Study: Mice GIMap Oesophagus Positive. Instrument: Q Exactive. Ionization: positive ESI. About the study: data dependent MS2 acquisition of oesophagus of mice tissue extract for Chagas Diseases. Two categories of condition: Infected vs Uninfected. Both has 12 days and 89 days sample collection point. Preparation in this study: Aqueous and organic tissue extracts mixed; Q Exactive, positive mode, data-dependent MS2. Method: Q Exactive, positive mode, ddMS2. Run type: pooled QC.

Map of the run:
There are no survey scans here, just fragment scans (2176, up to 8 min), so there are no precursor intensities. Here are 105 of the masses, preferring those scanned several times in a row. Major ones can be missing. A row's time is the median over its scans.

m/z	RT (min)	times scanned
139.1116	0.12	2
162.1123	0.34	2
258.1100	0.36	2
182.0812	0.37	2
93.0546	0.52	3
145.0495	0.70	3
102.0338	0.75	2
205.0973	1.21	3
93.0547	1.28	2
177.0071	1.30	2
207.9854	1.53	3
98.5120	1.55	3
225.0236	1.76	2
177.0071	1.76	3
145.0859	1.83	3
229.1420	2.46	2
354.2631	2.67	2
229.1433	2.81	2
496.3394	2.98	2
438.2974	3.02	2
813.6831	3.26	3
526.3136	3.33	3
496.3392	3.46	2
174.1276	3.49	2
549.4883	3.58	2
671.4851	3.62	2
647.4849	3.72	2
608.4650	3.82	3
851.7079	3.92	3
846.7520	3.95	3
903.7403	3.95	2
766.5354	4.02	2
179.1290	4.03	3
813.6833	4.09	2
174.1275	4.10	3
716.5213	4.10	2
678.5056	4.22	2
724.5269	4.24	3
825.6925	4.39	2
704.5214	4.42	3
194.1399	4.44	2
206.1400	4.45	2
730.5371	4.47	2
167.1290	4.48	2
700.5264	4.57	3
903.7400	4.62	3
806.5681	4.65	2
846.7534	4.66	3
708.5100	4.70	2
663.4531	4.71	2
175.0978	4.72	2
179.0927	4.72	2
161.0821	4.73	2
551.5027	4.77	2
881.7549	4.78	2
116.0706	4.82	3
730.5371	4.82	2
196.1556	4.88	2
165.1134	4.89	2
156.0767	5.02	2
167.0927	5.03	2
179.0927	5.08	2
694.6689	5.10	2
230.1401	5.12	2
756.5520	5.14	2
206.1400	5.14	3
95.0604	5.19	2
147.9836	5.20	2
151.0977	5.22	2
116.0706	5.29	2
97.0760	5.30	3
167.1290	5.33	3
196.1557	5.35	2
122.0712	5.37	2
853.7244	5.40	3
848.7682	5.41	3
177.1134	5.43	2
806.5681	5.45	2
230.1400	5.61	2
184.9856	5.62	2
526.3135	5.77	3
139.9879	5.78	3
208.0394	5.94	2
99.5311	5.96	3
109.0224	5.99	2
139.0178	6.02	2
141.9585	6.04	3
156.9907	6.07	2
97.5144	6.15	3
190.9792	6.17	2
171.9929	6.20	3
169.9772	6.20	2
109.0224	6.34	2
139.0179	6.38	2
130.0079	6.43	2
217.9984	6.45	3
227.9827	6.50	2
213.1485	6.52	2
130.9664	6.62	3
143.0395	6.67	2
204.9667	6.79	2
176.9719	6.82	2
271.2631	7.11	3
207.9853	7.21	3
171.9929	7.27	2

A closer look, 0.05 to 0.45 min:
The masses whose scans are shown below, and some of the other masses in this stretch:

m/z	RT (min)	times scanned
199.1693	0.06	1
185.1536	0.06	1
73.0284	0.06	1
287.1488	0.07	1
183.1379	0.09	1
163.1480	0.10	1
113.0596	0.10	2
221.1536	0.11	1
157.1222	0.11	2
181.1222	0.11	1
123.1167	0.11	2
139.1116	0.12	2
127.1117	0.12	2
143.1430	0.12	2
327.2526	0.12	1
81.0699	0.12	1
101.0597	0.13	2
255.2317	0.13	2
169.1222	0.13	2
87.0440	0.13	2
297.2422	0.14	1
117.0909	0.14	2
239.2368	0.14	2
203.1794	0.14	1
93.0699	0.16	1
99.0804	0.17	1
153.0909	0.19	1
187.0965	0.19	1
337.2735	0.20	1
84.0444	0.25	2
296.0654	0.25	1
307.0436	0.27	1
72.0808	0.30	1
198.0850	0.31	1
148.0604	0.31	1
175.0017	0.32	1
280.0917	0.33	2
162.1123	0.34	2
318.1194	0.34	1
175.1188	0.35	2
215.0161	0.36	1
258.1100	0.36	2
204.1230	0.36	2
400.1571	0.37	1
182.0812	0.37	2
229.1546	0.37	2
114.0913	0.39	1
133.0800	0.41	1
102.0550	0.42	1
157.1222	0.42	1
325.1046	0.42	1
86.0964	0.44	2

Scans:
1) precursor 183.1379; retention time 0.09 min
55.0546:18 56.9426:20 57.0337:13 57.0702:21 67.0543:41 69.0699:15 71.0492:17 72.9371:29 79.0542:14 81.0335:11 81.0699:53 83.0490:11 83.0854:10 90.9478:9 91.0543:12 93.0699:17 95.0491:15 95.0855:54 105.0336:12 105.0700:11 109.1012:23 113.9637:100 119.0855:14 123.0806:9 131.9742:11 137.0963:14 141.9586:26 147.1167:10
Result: Ion C11H19O2+, likely [M+H]+ of C11H18O2; structure open. (p = 0.72).
Peak formulas, by exact mass:
- 55.0546 C4H7+ loss of C7H12O2
- 57.0337 C3H5O+ loss of C8H14O
- 57.0702 C4H9+ loss of C7H10O2
- 67.0543 C5H7+ loss of C6H12O2
- 69.0699 C5H9+ loss of C6H10O2
- 71.0492 C4H7O+ loss of C7H12O
- 79.0542 C6H7+ loss of C5H12O2
- 81.0335 C5H5O+ loss of C6H14O
- 81.0699 C6H9+ loss of C5H10O2
- 83.0490 C5H7O+ loss of C6H12O
- 83.0854 C6H11+ loss of C5H8O2
- 91.0543 C7H7+
- 93.0699 C7H9+ loss of C4H10O2
- 95.0491 C6H7O+ loss of C5H12O
- 95.0855 C7H11+ loss of C4H8O2
- 105.0700 C8H9+
- 109.1012 C8H13+ loss of C3H6O2
- 119.0855 C9H11+
- 123.0806 C8H11O+ loss of C3H8O
- 137.0963 C9H13O+ loss of C2H6O
- 147.1167 C11H15+ loss of 2 H2O

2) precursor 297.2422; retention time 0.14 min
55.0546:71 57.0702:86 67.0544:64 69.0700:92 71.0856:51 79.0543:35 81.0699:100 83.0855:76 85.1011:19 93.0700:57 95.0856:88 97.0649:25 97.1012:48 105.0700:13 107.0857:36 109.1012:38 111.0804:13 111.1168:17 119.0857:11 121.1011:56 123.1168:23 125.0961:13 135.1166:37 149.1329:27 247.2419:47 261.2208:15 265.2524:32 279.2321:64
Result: A weak lead: FA 18:1;O2, C18H34O4, [M+H-H2O]+. (p = 0.53).
Peak formulas, by exact mass:
- 55.0546 C4H7+
- 57.0702 C4H9+
- 67.0544 C5H7+
- 69.0700 C5H9+
- 71.0856 C5H11+
- 79.0543 C6H7+
- 81.0699 C6H9+
- 83.0855 C6H11+
- 85.1011 C6H13+
- 93.0700 C7H9+
- 95.0856 C7H11+
- 97.0649 C6H9O+
- 97.1012 C7H13+
- 105.0700 C8H9+
- 107.0857 C8H11+ loss of C10H22O3
- 109.1012 C8H13+ loss of C10H20O3
- 111.0804 C7H11O+ loss of C11H22O2
- 111.1168 C8H15+ loss of C10H18O3
- 119.0857 C9H11+
- 121.1011 C9H13+ loss of C9H20O3
- 123.1168 C9H15+ loss of C9H18O3
- 125.0961 C8H13O+ loss of C10H20O2
- 135.1166 C10H15+ loss of C8H18O3
- 149.1329 C11H17+ loss of C7H16O3
- 261.2208 C18H29O+ loss of 2 H2O
- 279.2321 C18H31O2+ loss of H2O

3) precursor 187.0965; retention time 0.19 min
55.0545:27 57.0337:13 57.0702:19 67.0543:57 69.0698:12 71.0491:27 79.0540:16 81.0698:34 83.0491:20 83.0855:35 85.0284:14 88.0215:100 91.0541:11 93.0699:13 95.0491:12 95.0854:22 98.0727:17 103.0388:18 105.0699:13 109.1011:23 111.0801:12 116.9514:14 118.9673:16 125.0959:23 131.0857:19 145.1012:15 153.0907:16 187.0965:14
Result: Ion C9H15O4+, likely [M+H]+ of C9H14O4; structure open. (p = 0.89).
Peak formulas, by exact mass:
- 55.0545 C4H7+ loss of C5H8O4
- 57.0337 C3H5O+ loss of C6H10O3
- 57.0702 C4H9+ loss of C5H6O4
- 67.0543 C5H7+ loss of C4H8O4
- 69.0698 C5H9+ loss of C4H6O4
- 71.0491 C4H7O+ loss of C5H8O3
- 79.0540 C6H7+ loss of C3H8O4
- 81.0698 C6H9+ loss of C3H6O4
- 83.0491 C5H7O+ loss of C4H8O3
- 83.0855 C6H11+ loss of C3H4O4
- 85.0284 C4H5O2+ loss of C5H10O2
- 91.0541 C7H7+
- 93.0699 C7H9+ loss of C2H6O4
- 95.0491 C6H7O+ loss of C3H8O3
- 95.0854 C7H11+ loss of C2H4O4
- 103.0388 C4H7O3+ loss of C5H8O
- 105.0699 C8H9+
- 109.1011 C8H13+ loss of CH2O4
- 111.0801 C7H11O+ loss of C2H4O3
- 125.0959 C8H13O+ loss of CH2O3
- 187.0965 C9H15O4+ precursor

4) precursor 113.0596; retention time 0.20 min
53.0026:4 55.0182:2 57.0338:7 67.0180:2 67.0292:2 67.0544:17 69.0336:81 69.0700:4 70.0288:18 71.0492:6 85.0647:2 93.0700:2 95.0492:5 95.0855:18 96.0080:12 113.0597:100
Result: The ion is C6H9O2+. (p = 1.00).
Peak formulas, by exact mass:
- 53.0026 C3HO+ loss of C3H8O
- 57.0338 C3H5O+ loss of C3H4O
- 67.0544 C5H7+ loss of CH2O2
- 69.0336 C4H5O+ loss of C2H4O
- 69.0700 C5H9+ loss of CO2
- 71.0492 C4H7O+ loss of C2H2O
- 95.0492 C6H7O+ loss of H2O
- 113.0597 C6H9O2+ precursor
Ranked candidates for C6H10O3 [M+H-H2O]+:
- (Hydroxyethyl)methacrylate, C=C(C)C(=O)OCCO 0.14
- something else 0.86

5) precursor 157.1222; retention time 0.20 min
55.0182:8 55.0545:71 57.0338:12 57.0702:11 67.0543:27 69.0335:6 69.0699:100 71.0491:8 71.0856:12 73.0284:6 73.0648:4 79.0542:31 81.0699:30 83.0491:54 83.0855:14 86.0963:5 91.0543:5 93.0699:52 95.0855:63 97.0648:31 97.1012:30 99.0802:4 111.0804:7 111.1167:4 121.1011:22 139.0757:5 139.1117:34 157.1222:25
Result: Ion C9H17O2+, likely [M+H]+ of C9H16O2; structure open. (p = 0.95). Class: Lactones.
Peak formulas, by exact mass:
- 55.0182 C3H3O+ loss of C6H14O
- 55.0545 C4H7+ loss of C5H10O2
- 57.0338 C3H5O+ loss of C6H12O
- 57.0702 C4H9+ loss of C5H8O2
- 67.0543 C5H7+ loss of C4H10O2
- 69.0335 C4H5O+ loss of C5H12O
- 69.0699 C5H9+ loss of C4H8O2
- 71.0491 C4H7O+ loss of C5H10O
- 71.0856 C5H11+ loss of C4H6O2
- 73.0284 C3H5O2+ loss of C6H12
- 73.0648 C4H9O+ loss of C5H8O
- 79.0542 C6H7+
- 81.0699 C6H9+ loss of C3H8O2
- 83.0491 C5H7O+ loss of C4H10O
- 83.0855 C6H11+ loss of C3H6O2
- 91.0543 C7H7+
- 93.0699 C7H9+
- 95.0855 C7H11+ loss of C2H6O2
- 97.0648 C6H9O+ loss of C3H8O
- 97.1012 C7H13+ loss of C2H4O2
- 99.0802 C6H11O+ loss of C3H6O
- 111.0804 C7H11O+ loss of C2H6O
- 111.1167 C8H15+ loss of CH2O2
- 121.1011 C9H13+ loss of 2 H2O
- 139.1117 C9H15O+ loss of H2O
- 157.1222 C9H17O2+ precursor
Ranked candidates for C9H16O2 [M+H]+:
- Hept-trans-2-en-1-yl acetate, CCCCC=CCOC(C)=O 0.07
- hex-2-en-1-yl propanoate, CCCC=CCOC(=O)CC 0.06
- Delta-nonalactone, CCCCC1CCCC(=O)O1 0.04
- Allyl hexanoate, C=CCOC(=O)CCCCC 0.03
- something else 0.80

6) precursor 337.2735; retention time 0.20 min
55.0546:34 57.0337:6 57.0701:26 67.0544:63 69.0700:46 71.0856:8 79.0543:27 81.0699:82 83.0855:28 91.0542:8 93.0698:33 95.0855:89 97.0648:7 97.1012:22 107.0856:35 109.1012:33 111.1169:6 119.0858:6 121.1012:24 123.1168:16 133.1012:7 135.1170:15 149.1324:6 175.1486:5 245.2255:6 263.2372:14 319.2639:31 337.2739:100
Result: A weak lead: MG 18:2, C21H38O4, [M+H-H2O]+. (p = 0.70).
Peak formulas, by exact mass:
- 55.0546 C4H7+
- 57.0337 C3H5O+
- 57.0701 C4H9+
- 67.0544 C5H7+
- 69.0700 C5H9+
- 71.0856 C5H11+
- 79.0543 C6H7+
- 81.0699 C6H9+
- 83.0855 C6H11+
- 91.0542 C7H7+
- 93.0698 C7H9+
- 95.0855 C7H11+
- 97.0648 C6H9O+
- 97.1012 C7H13+
- 107.0856 C8H11+
- 109.1012 C8H13+
- 111.1169 C8H15+
- 119.0858 C9H11+
- 121.1012 C9H13+
- 123.1168 C9H15+
- 133.1012 C10H13+
- 135.1170 C10H15+
- 149.1324 C11H17+ loss of C10H20O3
- 175.1486 C13H19+ loss of C8H18O3
- 245.2255 C18H29+ loss of C3H8O3
- 263.2372 C18H31O+ loss of C3H6O2
- 319.2639 C21H35O2+ loss of H2O
- 337.2739 C21H37O3+ precursor

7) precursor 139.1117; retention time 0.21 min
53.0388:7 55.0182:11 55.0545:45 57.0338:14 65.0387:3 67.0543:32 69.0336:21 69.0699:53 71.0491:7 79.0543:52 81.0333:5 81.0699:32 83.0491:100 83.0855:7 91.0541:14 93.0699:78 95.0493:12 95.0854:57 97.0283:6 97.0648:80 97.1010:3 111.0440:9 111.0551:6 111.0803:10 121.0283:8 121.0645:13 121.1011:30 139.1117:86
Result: Appears at about the same time as scan 5, and the two masses fit one molecule, C9H16O2, as [M+H]+ there and [M+H-H2O]+ here. The ion is then C9H15O+.
Peak formulas, by exact mass:
- 53.0388 C4H5+ loss of C5H10O
- 55.0182 C3H3O+ loss of C6H12
- 55.0545 C4H7+ loss of C5H8O
- 57.0338 C3H5O+ loss of C6H10
- 67.0543 C5H7+ loss of C4H8O
- 69.0336 C4H5O+ loss of C5H10
- 69.0699 C5H9+ loss of C4H6O
- 71.0491 C4H7O+ loss of C5H8
- 79.0543 C6H7+ loss of C3H8O
- 81.0333 C5H5O+ loss of C4H10
- 81.0699 C6H9+ loss of C3H6O
- 83.0491 C5H7O+ loss of C4H8
- 83.0855 C6H11+ loss of C3H4O
- 91.0541 C7H7+
- 93.0699 C7H9+ loss of C2H6O
- 95.0493 C6H7O+ loss of C3H8
- 95.0854 C7H11+ loss of C2H4O
- 97.0648 C6H9O+ loss of C3H6
- 111.0803 C7H11O+ loss of C2H4
- 121.1011 C9H13+ loss of H2O
- 139.1117 C9H15O+ precursor

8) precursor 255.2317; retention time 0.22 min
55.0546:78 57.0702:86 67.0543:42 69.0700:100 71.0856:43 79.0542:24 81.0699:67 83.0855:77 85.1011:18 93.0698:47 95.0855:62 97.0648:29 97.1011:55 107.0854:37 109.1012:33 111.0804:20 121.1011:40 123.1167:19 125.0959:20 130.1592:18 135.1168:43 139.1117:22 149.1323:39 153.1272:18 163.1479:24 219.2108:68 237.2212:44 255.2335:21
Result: The ion is C16H31O2+. (p = 1.00). Class: Fatty Acyls.
Peak formulas, by exact mass:
- 55.0546 C4H7+
- 57.0702 C4H9+ loss of C12H22O2
- 67.0543 C5H7+ loss of C11H24O2
- 69.0700 C5H9+ loss of C11H22O2
- 71.0856 C5H11+ loss of C11H20O2
- 79.0542 C6H7+
- 81.0699 C6H9+ loss of C10H22O2
- 83.0855 C6H11+ loss of C10H20O2
- 85.1011 C6H13+ loss of C10H18O2
- 93.0698 C7H9+
- 95.0855 C7H11+ loss of C9H20O2
- 97.0648 C6H9O+ loss of C10H22O
- 97.1011 C7H13+ loss of C9H18O2
- 107.0854 C8H11+
- 109.1012 C8H13+ loss of C8H18O2
- 111.0804 C7H11O+ loss of C9H20O
- 121.1011 C9H13+
- 123.1167 C9H15+ loss of C7H16O2
- 125.0959 C8H13O+ loss of C8H18O
- 135.1168 C10H15+
- 139.1117 C9H15O+ loss of C7H16O
- 153.1272 C10H17O+ loss of C6H14O
- 219.2108 C16H27+ loss of 2 H2O
- 237.2212 C16H29O+ loss of H2O
- 255.2335 C16H31O2+ precursor

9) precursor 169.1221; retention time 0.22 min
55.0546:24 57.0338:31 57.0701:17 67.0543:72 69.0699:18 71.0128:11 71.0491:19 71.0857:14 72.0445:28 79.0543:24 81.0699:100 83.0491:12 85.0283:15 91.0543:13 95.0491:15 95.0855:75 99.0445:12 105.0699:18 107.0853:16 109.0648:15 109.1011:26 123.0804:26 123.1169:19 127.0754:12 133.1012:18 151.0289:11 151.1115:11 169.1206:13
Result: Precursor ion composition C10H17O2+; no structure assigned.
Peak formulas, by exact mass:
- 55.0546 C4H7+ loss of C6H10O2
- 57.0338 C3H5O+ loss of C7H12O
- 57.0701 C4H9+ loss of C6H8O2
- 67.0543 C5H7+ loss of C5H10O2
- 69.0699 C5H9+ loss of C5H8O2
- 71.0128 C3H3O2+ loss of C7H14
- 71.0491 C4H7O+ loss of C6H10O
- 71.0857 C5H11+ loss of C5H6O2
- 79.0543 C6H7+ loss of C4H10O2
- 81.0699 C6H9+ loss of C4H8O2
- 83.0491 C5H7O+ loss of C5H10O
- 85.0283 C4H5O2+ loss of C6H12
- 91.0543 C7H7+
- 95.0491 C6H7O+ loss of C4H10O
- 95.0855 C7H11+ loss of C3H6O2
- 99.0445 C5H7O2+ loss of C5H10
- 105.0699 C8H9+
- 107.0853 C8H11+ loss of C2H6O2
- 109.0648 C7H9O+ loss of C3H8O
- 109.1011 C8H13+ loss of C2H4O2
- 123.0804 C8H11O+ loss of C2H6O
- 123.1169 C9H15+ loss of CH2O2
- 127.0754 C7H11O2+ loss of C3H6
- 133.1012 C10H13+ loss of 2 H2O
- 151.1115 C10H15O+ loss of H2O
- 169.1206 C10H17O2+ precursor

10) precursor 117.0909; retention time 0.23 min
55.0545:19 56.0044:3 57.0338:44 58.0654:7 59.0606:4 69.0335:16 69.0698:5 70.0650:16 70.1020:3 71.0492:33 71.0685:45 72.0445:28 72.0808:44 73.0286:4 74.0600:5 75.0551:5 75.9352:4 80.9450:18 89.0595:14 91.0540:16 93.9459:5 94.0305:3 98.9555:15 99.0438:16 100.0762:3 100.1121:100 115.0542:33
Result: Mass differences fit C2H4 to 89.0595, C2H6O to 71.0492. Small ions: 89.0595 C4H9O2+, 75.0551 C2H7N2O+, 72.0808 C4H10N+, 72.0445 C3H6NO+, 71.0492 C4H7O+, 70.0650 C4H8N+, 69.0698 C5H9+, 58.0654 C3H8N+, 57.0338 C3H5O+, 55.0545 C4H7+.

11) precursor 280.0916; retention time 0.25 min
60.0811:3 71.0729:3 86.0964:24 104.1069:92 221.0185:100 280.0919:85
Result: [M+Na]+, C8H20NO6P, C(O)(CO)COP(=O)([O-])OCC[N+](C)(C)C, Glycero-3-phosphocholine [level 2].
Peak formulas, by exact mass:
- 60.0811 C3H10N+ protonated trimethylamine
- 86.0964 C5H12N+ loss of C3H8NaO6P
- 104.1069 C5H14NO+ choline
- 221.0185 C5H11NaO6P+ (*CCOP(=O)([O-])OCC(O)CO)
- 280.0919 C8H20NNaO6P+ precursor

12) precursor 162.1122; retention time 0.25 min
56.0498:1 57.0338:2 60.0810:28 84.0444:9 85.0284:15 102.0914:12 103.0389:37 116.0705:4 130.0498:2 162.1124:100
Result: The ion is C7H16NO3+. (p = 1.00). Class: Organonitrogen compounds.
Peak formulas, by exact mass:
- 57.0338 C3H5O+ loss of C4H11NO2
- 60.0810 C3H10N+ loss of C4H6O3
- 84.0444 C4H6NO+
- 85.0284 C4H5O2+
- 102.0914 C5H12NO+ loss of C2H4O2
- 103.0389 C4H7O3+ loss of C3H9N
- 116.0705 C5H10NO2+ loss of C2H6O
- 162.1124 C7H16NO3+ precursor

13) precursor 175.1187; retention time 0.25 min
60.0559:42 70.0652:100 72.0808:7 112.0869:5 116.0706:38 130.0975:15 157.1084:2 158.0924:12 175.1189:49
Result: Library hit: Arginine; C6H14N4O2; [M+H]+; N=C(N)NCCCC(N)C(=O)O. Class: Organic acids and derivatives > Carboxylic acids and derivatives.
Peak formulas, by exact mass:
- 70.0652 C4H8N+ loss of C2H7N3O2
- 72.0808 C4H10N+ loss of C2H5N3O2
- 112.0869 C5H10N3+ loss of CH5NO2
- 116.0706 C5H10NO2+ (*CCCC(N)C(=O)O)
- 130.0975 C5H12N3O+ loss of CH3NO
- 158.0924 C6H12N3O2+ loss of NH3
- 175.1189 C6H15N4O2+ precursor

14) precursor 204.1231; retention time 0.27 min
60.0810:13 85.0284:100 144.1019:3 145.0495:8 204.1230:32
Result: The ion is C9H18NO4+. (p = 1.00). Class: Carboxylic acids and derivatives.
Peak formulas, by exact mass:
- 60.0810 C3H10N+ loss of C6H8O4
- 85.0284 C4H5O2+ loss of C5H13NO2
- 145.0495 C6H9O4+ loss of C3H9N
- 204.1230 C9H18NO4+ precursor

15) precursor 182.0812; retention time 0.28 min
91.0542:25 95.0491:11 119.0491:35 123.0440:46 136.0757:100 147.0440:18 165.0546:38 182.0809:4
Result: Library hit: Tyrosine; C9H11NO3; [M+H]+; NC(Cc1ccc(O)cc1)C(=O)O. Belongs to Carboxylic acids and derivatives.
Peak formulas, by exact mass:
- 91.0542 C7H7+ loss of C2H5NO3
- 95.0491 C6H7O+ loss of C3H5NO2
- 119.0491 C8H7O+ loss of CH5NO2
- 123.0440 C7H7O2+ loss of C2H5NO
- 136.0757 C8H10NO+ loss of CH2O2
- 147.0440 C9H7O2+ loss of H2O + NH3
- 165.0546 C9H9O3+ loss of NH3
- 182.0809 C9H12NO3+ precursor

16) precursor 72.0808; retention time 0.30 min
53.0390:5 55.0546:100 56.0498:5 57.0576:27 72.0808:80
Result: The ion is C4H10N+. May be an in-source fragment. (p = 1.00).
Peak formulas, by exact mass:
- 55.0546 C4H7+ loss of NH3
- 56.0498 C3H6N+ loss of CH4
- 72.0808 C4H10N+ precursor

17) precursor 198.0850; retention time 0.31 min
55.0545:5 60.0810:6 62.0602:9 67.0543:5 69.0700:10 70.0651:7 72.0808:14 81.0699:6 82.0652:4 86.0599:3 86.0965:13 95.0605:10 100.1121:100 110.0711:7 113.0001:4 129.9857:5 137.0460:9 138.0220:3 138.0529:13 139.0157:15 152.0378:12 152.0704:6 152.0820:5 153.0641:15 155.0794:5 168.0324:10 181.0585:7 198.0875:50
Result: Tentative composition C6H13N3NaO3+. This ion alone may not settle the call. Much of the strong signal is not assigned to this ion.

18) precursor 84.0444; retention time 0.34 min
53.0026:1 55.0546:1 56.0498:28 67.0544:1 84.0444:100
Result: The ion is C4H6NO+. May be an in-source fragment. (p = 0.99).
Peak formulas, by exact mass:
- 56.0498 C3H6N+ loss of CO
- 84.0444 C4H6NO+ precursor

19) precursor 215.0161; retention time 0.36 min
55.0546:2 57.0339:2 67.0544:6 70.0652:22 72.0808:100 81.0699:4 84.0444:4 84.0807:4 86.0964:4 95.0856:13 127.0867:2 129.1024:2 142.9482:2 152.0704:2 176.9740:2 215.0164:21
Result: Unassigned.

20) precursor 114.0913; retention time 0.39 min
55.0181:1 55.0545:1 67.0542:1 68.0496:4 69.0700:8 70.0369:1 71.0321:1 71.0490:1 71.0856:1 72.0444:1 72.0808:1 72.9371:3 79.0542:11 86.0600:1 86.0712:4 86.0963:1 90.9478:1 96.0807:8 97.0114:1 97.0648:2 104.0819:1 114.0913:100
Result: The ion is C6H12NO+. (p = 1.00).
Peak formulas, by exact mass:
- 55.0181 C3H3O+ loss of C3H9N
- 55.0545 C4H7+ loss of C2H5NO
- 67.0542 C5H7+ loss of CH5NO
- 68.0496 C4H6N+ loss of C2H6O
- 69.0700 C5H9+ loss of CH3NO
- 71.0490 C4H7O+ loss of C2H5N
- 71.0856 C5H11+ loss of HNCO
- 72.0444 C3H6NO+ loss of C3H6
- 72.0808 C4H10N+ loss of C2H2O
- 79.0542 C6H7+ loss of H2O + NH3
- 86.0600 C4H8NO+ loss of C2H4
- 86.0963 C5H12N+ loss of CO
- 96.0807 C6H10N+ loss of H2O
- 97.0648 C6H9O+ loss of NH3
- 114.0913 C6H12NO+ precursor

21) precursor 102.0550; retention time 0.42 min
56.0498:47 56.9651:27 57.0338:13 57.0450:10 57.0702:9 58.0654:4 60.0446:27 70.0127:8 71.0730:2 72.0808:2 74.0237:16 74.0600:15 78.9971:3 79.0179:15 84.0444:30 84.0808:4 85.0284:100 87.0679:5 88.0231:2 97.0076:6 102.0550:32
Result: Ion C4H8NO2+, likely [M+H]+ of C4H7NO2; structure open. (p = 0.73).
Peak formulas, by exact mass:
- 56.0498 C3H6N+ loss of CH2O2
- 57.0338 C3H5O+ loss of CH3NO
- 58.0654 C3H8N+ loss of CO2
- 60.0446 C2H6NO+ loss of C2H2O
- 74.0237 C2H4NO2+ loss of C2H4
- 74.0600 C3H8NO+ loss of CO
- 84.0444 C4H6NO+ loss of H2O
- 85.0284 C4H5O2+ loss of NH3
- 102.0550 C4H8NO2+ precursor
Ranked candidates for C4H7NO2 [M+H]+:
- Acetoacetamide, CC(=O)CC(N)=O 0.17
- something else 0.83

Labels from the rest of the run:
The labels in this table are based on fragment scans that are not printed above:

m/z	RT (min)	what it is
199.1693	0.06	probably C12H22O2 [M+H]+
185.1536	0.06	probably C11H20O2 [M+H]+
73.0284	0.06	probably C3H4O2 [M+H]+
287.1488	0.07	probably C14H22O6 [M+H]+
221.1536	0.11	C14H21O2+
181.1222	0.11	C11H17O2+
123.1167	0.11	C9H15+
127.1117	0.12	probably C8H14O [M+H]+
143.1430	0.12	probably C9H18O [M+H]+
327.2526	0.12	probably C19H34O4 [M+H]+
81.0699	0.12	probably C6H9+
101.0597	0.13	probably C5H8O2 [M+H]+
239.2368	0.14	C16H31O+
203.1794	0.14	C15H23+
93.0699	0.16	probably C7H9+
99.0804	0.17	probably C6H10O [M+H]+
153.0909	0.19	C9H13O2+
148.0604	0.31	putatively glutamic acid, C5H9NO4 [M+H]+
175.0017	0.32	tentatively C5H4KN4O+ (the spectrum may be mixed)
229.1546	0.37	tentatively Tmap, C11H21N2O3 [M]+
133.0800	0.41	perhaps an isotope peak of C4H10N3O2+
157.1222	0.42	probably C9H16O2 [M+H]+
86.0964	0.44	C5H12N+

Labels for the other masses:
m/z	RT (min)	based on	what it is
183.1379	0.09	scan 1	probably C11H18O2 [M+H]+
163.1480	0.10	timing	probably [M+H-2H2O]+ of the molecule that gives 199.1693 (C12H22O2)
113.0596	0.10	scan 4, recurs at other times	C6H9O2+ (perhaps background, or a peak's tail)
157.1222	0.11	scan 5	probably C9H16O2 [M+H]+
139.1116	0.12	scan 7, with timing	probably [M+H-H2O]+ of the molecule that gives 157.1222 (C9H16O2)
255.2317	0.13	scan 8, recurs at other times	C16H31O2+ (perhaps background, or a peak's tail)
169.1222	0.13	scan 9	C10H17O2+
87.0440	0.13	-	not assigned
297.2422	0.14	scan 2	tentatively FA 18:1;O2, C18H34O4 [M+H-H2O]+
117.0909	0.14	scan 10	not assigned
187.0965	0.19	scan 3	probably C9H14O4 [M+H]+
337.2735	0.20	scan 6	tentatively MG 18:2, C21H38O4 [M+H-H2O]+
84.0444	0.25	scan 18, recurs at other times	C4H6NO+ (perhaps background, or a peak's tail)
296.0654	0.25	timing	probably [M+K]+ of the molecule that gives 280.0917 (putatively Glycero-3-phosphocholine)
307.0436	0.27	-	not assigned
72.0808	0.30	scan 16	C4H10N+
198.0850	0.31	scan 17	tentatively C6H13N3NaO3+ (the spectrum may be mixed)
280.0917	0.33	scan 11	putatively Glycero-3-phosphocholine, C8H20NO6P [M+Na]+
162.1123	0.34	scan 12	C7H16NO3+
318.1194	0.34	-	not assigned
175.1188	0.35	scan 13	putatively Arginine, C6H14N4O2 [M+H]+
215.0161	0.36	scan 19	not assigned
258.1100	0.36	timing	probably [M+H]+ of the molecule that gives 280.0917 (putatively Glycero-3-phosphocholine)
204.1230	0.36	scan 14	C9H18NO4+
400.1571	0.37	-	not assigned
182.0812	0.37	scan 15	putatively Tyrosine, C9H11NO3 [M+H]+
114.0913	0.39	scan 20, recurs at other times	C6H12NO+ (perhaps background, or a peak's tail)
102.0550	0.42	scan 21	probably C4H7NO2 [M+H]+
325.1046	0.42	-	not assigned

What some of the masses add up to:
- At 0.06 min, 2 masses probably come from one molecule, C12H22O2: 199.1693 [M+H]+ and 163.1480 [M+H-2H2O]+.
- At 0.11 min, 2 masses probably come from one molecule, C9H16O2: 157.1222 [M+H]+ and 139.1116 [M+H-H2O]+.
- At 0.33 min, 3 masses probably come from one molecule, putatively Glycero-3-phosphocholine (C8H20NO6P): 280.0917 [M+Na]+, 258.1100 [M+H]+ and 296.0654 [M+K]+.